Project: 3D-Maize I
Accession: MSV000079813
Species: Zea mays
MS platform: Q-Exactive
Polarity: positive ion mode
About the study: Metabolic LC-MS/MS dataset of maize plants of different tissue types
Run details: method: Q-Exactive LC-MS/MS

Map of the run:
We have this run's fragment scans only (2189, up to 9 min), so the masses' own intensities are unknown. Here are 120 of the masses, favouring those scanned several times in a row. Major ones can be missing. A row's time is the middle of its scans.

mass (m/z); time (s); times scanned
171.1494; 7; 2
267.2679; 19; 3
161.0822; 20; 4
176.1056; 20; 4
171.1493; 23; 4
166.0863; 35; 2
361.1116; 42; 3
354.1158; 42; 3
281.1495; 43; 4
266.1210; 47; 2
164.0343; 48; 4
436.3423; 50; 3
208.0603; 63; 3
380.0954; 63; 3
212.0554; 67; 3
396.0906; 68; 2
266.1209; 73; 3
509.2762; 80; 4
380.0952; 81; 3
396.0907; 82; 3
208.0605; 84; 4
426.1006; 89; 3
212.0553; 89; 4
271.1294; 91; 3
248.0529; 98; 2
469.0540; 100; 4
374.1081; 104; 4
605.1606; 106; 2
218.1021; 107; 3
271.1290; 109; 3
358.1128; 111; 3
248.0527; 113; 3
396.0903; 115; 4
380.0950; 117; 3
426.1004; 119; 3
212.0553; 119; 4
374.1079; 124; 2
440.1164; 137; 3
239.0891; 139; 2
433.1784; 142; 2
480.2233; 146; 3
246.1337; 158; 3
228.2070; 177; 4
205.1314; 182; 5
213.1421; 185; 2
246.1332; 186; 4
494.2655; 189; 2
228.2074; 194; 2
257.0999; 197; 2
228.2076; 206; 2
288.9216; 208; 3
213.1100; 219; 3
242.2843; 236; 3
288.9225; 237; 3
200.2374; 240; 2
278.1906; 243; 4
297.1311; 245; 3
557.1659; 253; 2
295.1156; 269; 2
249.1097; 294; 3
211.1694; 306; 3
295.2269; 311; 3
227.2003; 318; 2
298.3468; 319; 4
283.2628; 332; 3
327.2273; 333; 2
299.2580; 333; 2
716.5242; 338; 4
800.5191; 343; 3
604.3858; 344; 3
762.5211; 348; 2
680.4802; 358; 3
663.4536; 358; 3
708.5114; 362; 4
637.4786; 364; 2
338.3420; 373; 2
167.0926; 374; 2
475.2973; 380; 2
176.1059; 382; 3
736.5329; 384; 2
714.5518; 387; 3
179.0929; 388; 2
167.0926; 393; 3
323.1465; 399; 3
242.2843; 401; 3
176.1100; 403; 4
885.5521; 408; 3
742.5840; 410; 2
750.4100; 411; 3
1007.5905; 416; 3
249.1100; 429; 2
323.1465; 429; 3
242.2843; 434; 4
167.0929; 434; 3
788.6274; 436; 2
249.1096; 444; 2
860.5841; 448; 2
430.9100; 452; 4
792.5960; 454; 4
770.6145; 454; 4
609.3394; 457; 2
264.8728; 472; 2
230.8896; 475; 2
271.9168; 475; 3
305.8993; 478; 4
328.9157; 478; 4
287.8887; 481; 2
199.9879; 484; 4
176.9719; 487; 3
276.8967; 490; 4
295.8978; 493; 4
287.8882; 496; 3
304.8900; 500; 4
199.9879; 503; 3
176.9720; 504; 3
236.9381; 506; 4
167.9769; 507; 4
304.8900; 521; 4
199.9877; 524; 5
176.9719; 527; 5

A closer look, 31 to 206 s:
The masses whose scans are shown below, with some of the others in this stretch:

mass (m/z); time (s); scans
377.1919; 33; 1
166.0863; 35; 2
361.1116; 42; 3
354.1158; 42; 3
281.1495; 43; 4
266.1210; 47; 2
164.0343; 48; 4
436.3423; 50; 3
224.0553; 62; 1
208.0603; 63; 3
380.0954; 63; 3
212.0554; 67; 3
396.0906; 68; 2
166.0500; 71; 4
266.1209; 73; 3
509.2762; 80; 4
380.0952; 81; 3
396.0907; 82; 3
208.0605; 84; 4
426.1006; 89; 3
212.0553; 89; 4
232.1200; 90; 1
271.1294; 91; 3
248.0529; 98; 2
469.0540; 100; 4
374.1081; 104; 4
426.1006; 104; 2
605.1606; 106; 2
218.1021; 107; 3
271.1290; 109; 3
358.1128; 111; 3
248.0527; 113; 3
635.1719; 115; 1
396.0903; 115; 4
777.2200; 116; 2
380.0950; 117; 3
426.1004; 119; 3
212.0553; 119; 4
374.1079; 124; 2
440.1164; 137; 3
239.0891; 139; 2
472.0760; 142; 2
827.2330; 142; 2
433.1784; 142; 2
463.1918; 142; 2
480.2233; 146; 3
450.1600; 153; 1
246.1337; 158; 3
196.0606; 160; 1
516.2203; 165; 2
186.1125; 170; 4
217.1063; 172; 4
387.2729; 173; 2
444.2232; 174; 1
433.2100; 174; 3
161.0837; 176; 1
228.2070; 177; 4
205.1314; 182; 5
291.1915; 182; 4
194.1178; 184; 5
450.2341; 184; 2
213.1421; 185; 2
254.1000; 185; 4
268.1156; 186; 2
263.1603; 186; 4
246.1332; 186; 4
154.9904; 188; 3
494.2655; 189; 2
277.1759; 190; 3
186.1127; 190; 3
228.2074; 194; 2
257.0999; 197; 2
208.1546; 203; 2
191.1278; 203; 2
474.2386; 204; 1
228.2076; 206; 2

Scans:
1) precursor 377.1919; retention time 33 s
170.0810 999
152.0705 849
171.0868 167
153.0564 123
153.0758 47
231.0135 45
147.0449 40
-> Best ion formula, uncertain: C16H29N2O8+. Another ion of the same compound would help confirm this. (p = 0.64).
Fragment ions: 147.0449 C9H7O2+ | 152.0705 C8H10NO2+ | 170.0810 C8H12NO3+

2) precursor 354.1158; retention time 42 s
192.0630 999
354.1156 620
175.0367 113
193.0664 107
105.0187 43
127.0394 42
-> Best ion formula, uncertain: C14H21NNaO8+. Another ion of the same compound would help confirm this. (p = 0.88).
Fragment ions: 105.0187 C3H5O4+ | 127.0394 C6H7O3+ | 175.0367 C8H8NaO3+ | 192.0630 C8H11NNaO3+ | 354.1156 precursor

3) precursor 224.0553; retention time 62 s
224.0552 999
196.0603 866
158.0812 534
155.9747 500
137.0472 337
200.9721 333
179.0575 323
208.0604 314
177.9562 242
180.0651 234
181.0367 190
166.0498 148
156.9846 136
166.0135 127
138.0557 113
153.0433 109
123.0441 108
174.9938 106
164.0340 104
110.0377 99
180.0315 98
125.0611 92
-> Best ion formula, uncertain: C10H10NO5+.

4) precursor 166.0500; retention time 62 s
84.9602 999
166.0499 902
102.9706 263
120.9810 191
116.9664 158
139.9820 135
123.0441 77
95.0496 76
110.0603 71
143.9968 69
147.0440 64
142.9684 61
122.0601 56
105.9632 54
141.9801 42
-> Reads as metal adduct ion. (p = 0.65)

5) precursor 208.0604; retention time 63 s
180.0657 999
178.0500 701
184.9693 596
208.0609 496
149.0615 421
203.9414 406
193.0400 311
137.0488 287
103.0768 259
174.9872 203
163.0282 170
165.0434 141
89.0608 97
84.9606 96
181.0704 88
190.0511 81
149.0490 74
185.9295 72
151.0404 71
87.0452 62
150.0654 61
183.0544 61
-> Ion formula C10H10NO4+; adduct and structure open. A better scan would help confirm this. Much of the strong signal is not assigned to this ion.

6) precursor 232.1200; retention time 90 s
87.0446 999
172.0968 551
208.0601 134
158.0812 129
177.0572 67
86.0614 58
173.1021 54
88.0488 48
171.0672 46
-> Low-mass fragments fit 158.0812 C7H12NO3+, 87.0446 C4H7O2+.

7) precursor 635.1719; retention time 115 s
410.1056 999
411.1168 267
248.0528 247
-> Formula candidates: C28H31N2O15+ 0.32.

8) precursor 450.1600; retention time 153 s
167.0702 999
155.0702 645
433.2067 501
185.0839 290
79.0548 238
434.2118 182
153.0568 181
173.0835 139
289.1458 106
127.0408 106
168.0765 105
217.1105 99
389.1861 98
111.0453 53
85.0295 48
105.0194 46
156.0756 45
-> Best ion formula, uncertain: C18H28NO12+. (p = 0.51).
Fragment ions: 79.0548 C6H7+ | 85.0295 C4H5O2+ | 105.0194 C3H5O4+ | 111.0453 C6H7O2+ | 153.0568 C11H7N+• | 155.0702 C8H11O3+ | 167.0702 C9H11O3+ | 173.0835 C11H11NO+• | 185.0839 C12H11NO+•

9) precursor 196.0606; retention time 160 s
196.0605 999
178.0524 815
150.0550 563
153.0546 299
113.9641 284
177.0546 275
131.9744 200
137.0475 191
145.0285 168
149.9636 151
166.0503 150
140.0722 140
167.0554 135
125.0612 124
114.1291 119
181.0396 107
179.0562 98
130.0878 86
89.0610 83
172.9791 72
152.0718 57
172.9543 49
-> Ion C9H10NO4+, likely [M+H]+ of C9H9NO4; structure open.

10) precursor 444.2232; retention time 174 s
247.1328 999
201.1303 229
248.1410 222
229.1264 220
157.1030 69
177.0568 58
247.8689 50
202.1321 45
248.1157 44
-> Ion C21H34NO9+, likely [M+NH4]+ of C21H30O9; structure open. (p = 0.87).
Fragment ions: 247.1328 C15H19O3+ | 248.1410 C15H20O3+•

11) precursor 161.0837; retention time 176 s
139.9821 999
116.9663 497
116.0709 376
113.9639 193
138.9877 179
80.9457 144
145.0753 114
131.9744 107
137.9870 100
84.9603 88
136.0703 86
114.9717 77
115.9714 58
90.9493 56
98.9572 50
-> Reads as inorganic or metal-containing ion. (p = 0.80)

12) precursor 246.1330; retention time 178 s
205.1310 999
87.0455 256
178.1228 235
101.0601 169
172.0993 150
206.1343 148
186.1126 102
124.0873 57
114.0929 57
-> Ion C11H20NO5+, likely [M+H]+ of C11H19NO5; structure open. (p = 0.74).
Fragment ions: 101.0601 C5H9O2+ | 186.1126 C9H16NO3+ (loss of C2H4O2)

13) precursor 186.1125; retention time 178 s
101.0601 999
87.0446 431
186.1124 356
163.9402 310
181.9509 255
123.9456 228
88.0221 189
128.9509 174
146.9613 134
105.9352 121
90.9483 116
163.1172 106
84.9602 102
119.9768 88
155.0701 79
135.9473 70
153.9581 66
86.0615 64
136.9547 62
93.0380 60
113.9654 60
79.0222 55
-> Best ion formula, uncertain: C9H16NO3+.

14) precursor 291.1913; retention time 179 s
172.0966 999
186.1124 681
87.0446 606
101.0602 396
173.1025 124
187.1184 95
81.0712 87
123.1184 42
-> Low-mass fragments fit 101.0602 C5H9O2+, 87.0446 C4H7O2+.

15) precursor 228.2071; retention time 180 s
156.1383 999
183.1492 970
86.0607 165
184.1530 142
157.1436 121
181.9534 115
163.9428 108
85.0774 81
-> Best ion formula, uncertain: C12H26N3O+. The call may need more than this one scan. (p = 0.71).
Fragment ions: 86.0607 C4H8NO+ | 156.1383 C9H18NO+ (loss of C3H8N2) | 183.1492 C10H19N2O+ (loss of C2H7N)

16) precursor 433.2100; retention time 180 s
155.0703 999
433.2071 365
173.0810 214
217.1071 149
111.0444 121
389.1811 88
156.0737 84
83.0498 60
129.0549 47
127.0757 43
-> Low-mass fragments fit 111.0444 C6H7O2+, 83.0498 C5H7O+.

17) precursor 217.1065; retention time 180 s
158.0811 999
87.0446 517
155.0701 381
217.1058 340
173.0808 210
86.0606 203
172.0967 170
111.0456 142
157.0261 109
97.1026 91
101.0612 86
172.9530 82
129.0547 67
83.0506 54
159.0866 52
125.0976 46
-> Ion formula C10H17O5+; adduct and structure open. Possibly formed in the source. Much of the strong signal is not assigned to this ion.

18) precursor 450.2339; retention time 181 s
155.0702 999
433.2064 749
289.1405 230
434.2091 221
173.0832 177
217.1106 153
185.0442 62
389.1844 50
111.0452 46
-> [M+NH4]+ of C20H32O10, probably 1,4,7,14,17,20-hexaoxacyclohexacosane-8,13,21,26-tetrone, O=C1CCCCC(=O)OCCOCCOC(=O)CCCCC(=O)OCCOCCO1. (p = 0.72).
Possible structures for C20H32O10 [M+NH4]+ (probability): 1,4,7,14,17,20-hexaoxacyclohexacosane-8,13,21,26-tetrone, O=C1CCCCC(=O)OCCOCCOC(=O)CCCCC(=O)OCCOCCO1, p=72% | none of these, p=28%
Fragment ions: 111.0452 C6H7O2+ | 155.0702 C8H11O3+ | 173.0832 C11H11NO+• | 185.0442 C8H9O5+ | 217.1106 C13H15NO2+•

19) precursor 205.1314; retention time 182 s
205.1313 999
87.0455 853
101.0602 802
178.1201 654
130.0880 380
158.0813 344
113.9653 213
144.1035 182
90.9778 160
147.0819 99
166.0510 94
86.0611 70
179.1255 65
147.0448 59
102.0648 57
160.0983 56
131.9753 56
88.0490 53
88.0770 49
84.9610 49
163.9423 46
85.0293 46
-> Ion formula C10H18N2NaO+; adduct and structure open. A better scan would help confirm this. Much of the strong signal is not assigned to this ion.

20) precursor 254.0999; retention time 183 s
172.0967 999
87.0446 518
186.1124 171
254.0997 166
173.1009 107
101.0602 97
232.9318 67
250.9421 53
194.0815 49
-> [M+Na]+ of C10H17NO5; best candidate, uncertain: 2-[acetyl(2-acetyloxyethyl)amino]ethyl acetate, CC(=O)OCCN(CCOC(C)=O)C(C)=O. (p = 0.64).
Possible structures for C10H17NO5 [M+Na]+ (probability): 2-[acetyl(2-acetyloxyethyl)amino]ethyl acetate, CC(=O)OCCN(CCOC(C)=O)C(C)=O, p=64% | none of these, p=36%
Fragment ions: 87.0446 C4H7O2+ | 101.0602 C5H9O2+ | 172.0967 C8H14NO3+ (loss of C2H3NaO2) | 186.1124 C9H16NO3+ (loss of CHNaO2) | 194.0815 C10H12NO3+ | 254.0997 precursor

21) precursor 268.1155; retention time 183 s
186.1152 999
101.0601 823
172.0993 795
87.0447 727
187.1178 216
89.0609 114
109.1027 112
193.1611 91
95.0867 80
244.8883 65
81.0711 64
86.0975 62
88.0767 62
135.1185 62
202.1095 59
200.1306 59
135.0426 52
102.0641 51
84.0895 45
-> Best ion formula, uncertain: C11H19NNaO5+. Another ion of the same compound would help confirm this.

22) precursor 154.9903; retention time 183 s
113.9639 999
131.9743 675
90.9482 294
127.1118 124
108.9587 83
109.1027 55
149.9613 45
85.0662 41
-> Reads as inorganic or metal-containing ion. (p = 0.80)

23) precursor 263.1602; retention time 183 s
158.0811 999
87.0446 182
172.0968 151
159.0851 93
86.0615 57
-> Best ion formula, uncertain: C11H23N2O5+. (p = 0.80).
Possible structures (probability): NCCOCCOCCNC(=O)CCCC(=O)O as [M+H]+, p=6% | 2-(butanoylamino)-5-ethoxy-5-oxopentanoic acid, CCCC(=O)NC(CCC(=O)OCC)C(=O)O as [M+NH4]+, p=6% | none of these, p=88%
Fragment ions: 87.0446 C4H7O2+ | 158.0811 C7H12NO3+ | 172.0968 C8H14NO3+ (loss of C3H9NO2)

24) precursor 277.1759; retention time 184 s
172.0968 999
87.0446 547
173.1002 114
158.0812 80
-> Best ion formula, uncertain: C12H25N2O5+. (p = 0.90).
Fragment ions: 87.0446 C4H7O2+ | 158.0812 C7H12NO3+ | 172.0968 C8H14NO3+

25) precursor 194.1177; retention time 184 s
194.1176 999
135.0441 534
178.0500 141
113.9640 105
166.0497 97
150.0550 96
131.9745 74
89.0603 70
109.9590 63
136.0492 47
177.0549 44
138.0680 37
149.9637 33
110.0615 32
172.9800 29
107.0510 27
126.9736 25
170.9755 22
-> Ion C11H16NO2+, likely [M+H]+ of C11H15NO2; structure open. (p = 0.72).
Fragment ions: 135.0441 C8H7O2+ (loss of C3H9N) | 150.0550 C8H8NO2+ (loss of C3H8) | 194.1176 precursor

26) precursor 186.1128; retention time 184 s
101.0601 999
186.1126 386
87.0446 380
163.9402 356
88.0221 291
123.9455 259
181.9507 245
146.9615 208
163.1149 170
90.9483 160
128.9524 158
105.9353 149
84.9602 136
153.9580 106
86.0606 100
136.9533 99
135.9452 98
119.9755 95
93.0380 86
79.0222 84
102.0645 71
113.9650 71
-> Best ion formula, uncertain: C9H16NO3+. Much of the strong signal is not assigned to this ion.

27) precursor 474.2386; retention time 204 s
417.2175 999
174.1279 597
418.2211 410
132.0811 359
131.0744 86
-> Low-mass fragments fit 174.1279 C12H16N+, 132.0811 C9H10N+.

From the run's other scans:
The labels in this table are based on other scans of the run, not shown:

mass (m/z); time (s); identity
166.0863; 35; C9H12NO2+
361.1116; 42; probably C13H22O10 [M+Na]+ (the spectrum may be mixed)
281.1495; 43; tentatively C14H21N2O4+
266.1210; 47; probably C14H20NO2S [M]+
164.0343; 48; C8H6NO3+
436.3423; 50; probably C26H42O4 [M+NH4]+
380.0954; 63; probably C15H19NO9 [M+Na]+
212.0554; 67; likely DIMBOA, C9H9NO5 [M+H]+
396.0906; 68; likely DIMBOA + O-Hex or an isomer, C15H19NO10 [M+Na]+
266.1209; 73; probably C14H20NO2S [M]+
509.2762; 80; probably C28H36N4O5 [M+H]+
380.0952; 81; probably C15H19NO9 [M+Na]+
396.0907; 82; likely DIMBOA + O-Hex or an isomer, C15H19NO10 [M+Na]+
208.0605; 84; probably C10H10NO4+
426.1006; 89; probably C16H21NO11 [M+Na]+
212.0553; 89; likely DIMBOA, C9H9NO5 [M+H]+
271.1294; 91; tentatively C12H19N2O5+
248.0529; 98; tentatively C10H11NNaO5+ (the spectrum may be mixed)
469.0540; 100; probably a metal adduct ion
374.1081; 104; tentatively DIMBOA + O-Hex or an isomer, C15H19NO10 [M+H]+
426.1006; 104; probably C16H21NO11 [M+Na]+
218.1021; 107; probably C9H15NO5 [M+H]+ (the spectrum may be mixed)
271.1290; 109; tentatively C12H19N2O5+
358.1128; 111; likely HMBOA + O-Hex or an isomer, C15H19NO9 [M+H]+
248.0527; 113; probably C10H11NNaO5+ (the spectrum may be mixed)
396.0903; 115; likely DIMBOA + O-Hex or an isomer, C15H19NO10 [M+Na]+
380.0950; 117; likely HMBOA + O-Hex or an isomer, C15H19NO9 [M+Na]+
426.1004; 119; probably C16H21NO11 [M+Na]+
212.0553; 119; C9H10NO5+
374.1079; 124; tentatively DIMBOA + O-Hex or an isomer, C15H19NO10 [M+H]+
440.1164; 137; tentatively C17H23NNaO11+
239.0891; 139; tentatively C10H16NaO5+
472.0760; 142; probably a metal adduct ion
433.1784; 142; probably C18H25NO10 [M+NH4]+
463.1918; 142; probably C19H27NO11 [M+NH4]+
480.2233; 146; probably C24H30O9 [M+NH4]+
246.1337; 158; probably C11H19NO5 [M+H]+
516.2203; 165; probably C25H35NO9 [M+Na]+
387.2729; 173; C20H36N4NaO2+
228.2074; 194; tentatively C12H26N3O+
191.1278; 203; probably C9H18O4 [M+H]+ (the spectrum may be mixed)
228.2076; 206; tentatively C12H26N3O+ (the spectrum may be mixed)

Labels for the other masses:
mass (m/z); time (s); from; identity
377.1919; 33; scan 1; tentatively C16H29N2O8+
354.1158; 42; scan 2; tentatively C14H21NNaO8+
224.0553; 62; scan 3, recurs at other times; tentatively C10H10NO5+ (perhaps background, or a peak's tail)
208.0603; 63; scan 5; probably C10H10NO4+ (the spectrum may be mixed)
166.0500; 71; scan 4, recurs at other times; probably a metal adduct ion (perhaps background, or a peak's tail)
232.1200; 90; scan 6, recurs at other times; unassigned (perhaps background, or a peak's tail)
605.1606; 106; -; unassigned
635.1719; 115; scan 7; unassigned
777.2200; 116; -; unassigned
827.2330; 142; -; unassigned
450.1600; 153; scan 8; tentatively C18H28NO12+
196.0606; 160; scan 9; probably C9H9NO4 [M+H]+
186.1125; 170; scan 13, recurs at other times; tentatively C9H16NO3+ (perhaps background, or a peak's tail)
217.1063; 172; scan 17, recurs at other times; probably C10H17O5+ (the spectrum may be mixed) (perhaps background, or a peak's tail)
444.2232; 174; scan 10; probably C21H30O9 [M+NH4]+
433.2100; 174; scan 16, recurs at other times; unassigned (perhaps background, or a peak's tail)
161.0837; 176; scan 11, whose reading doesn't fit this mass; unassigned
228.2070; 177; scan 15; tentatively C12H26N3O+
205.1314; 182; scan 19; probably C10H18N2NaO+ (the spectrum may be mixed)
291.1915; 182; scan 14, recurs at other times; unassigned (perhaps background, or a peak's tail)
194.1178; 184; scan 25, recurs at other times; probably C11H15NO2 [M+H]+ (perhaps background, or a peak's tail)
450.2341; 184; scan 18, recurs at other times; likely 1,4,7,14,17,20-hexaoxacyclohexacosane-8,13,21,26-tetrone, C20H32O10 [M+NH4]+, usually a lab contaminant (perhaps background, or a peak's tail)
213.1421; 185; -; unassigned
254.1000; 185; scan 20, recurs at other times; tentatively 2-[acetyl(2-acetyloxyethyl)amino]ethyl acetate, C10H17NO5 [M+Na]+, usually a lab contaminant (perhaps background, or a peak's tail)
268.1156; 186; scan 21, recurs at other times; tentatively C11H19NNaO5+ (perhaps background, or a peak's tail)
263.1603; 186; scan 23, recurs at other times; tentatively C11H23N2O5+ (perhaps background, or a peak's tail)
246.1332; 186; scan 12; probably C11H19NO5 [M+H]+
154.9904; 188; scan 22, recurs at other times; probably an inorganic or metal-containing ion (perhaps background, or a peak's tail)
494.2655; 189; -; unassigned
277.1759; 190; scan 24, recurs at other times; tentatively C12H25N2O5+ (perhaps background, or a peak's tail)
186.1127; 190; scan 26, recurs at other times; tentatively C9H16NO3+ (the spectrum may be mixed) (perhaps background, or a peak's tail)
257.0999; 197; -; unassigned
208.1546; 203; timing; probably [M+NH4]+ of the molecule that gives 191.1278 (C9H18O4)
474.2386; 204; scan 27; unassigned

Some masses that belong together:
- At 203 s, 2 masses probably come from one molecule, C9H18O4: 191.1278 [M+H]+ and 208.1546 [M+NH4]+.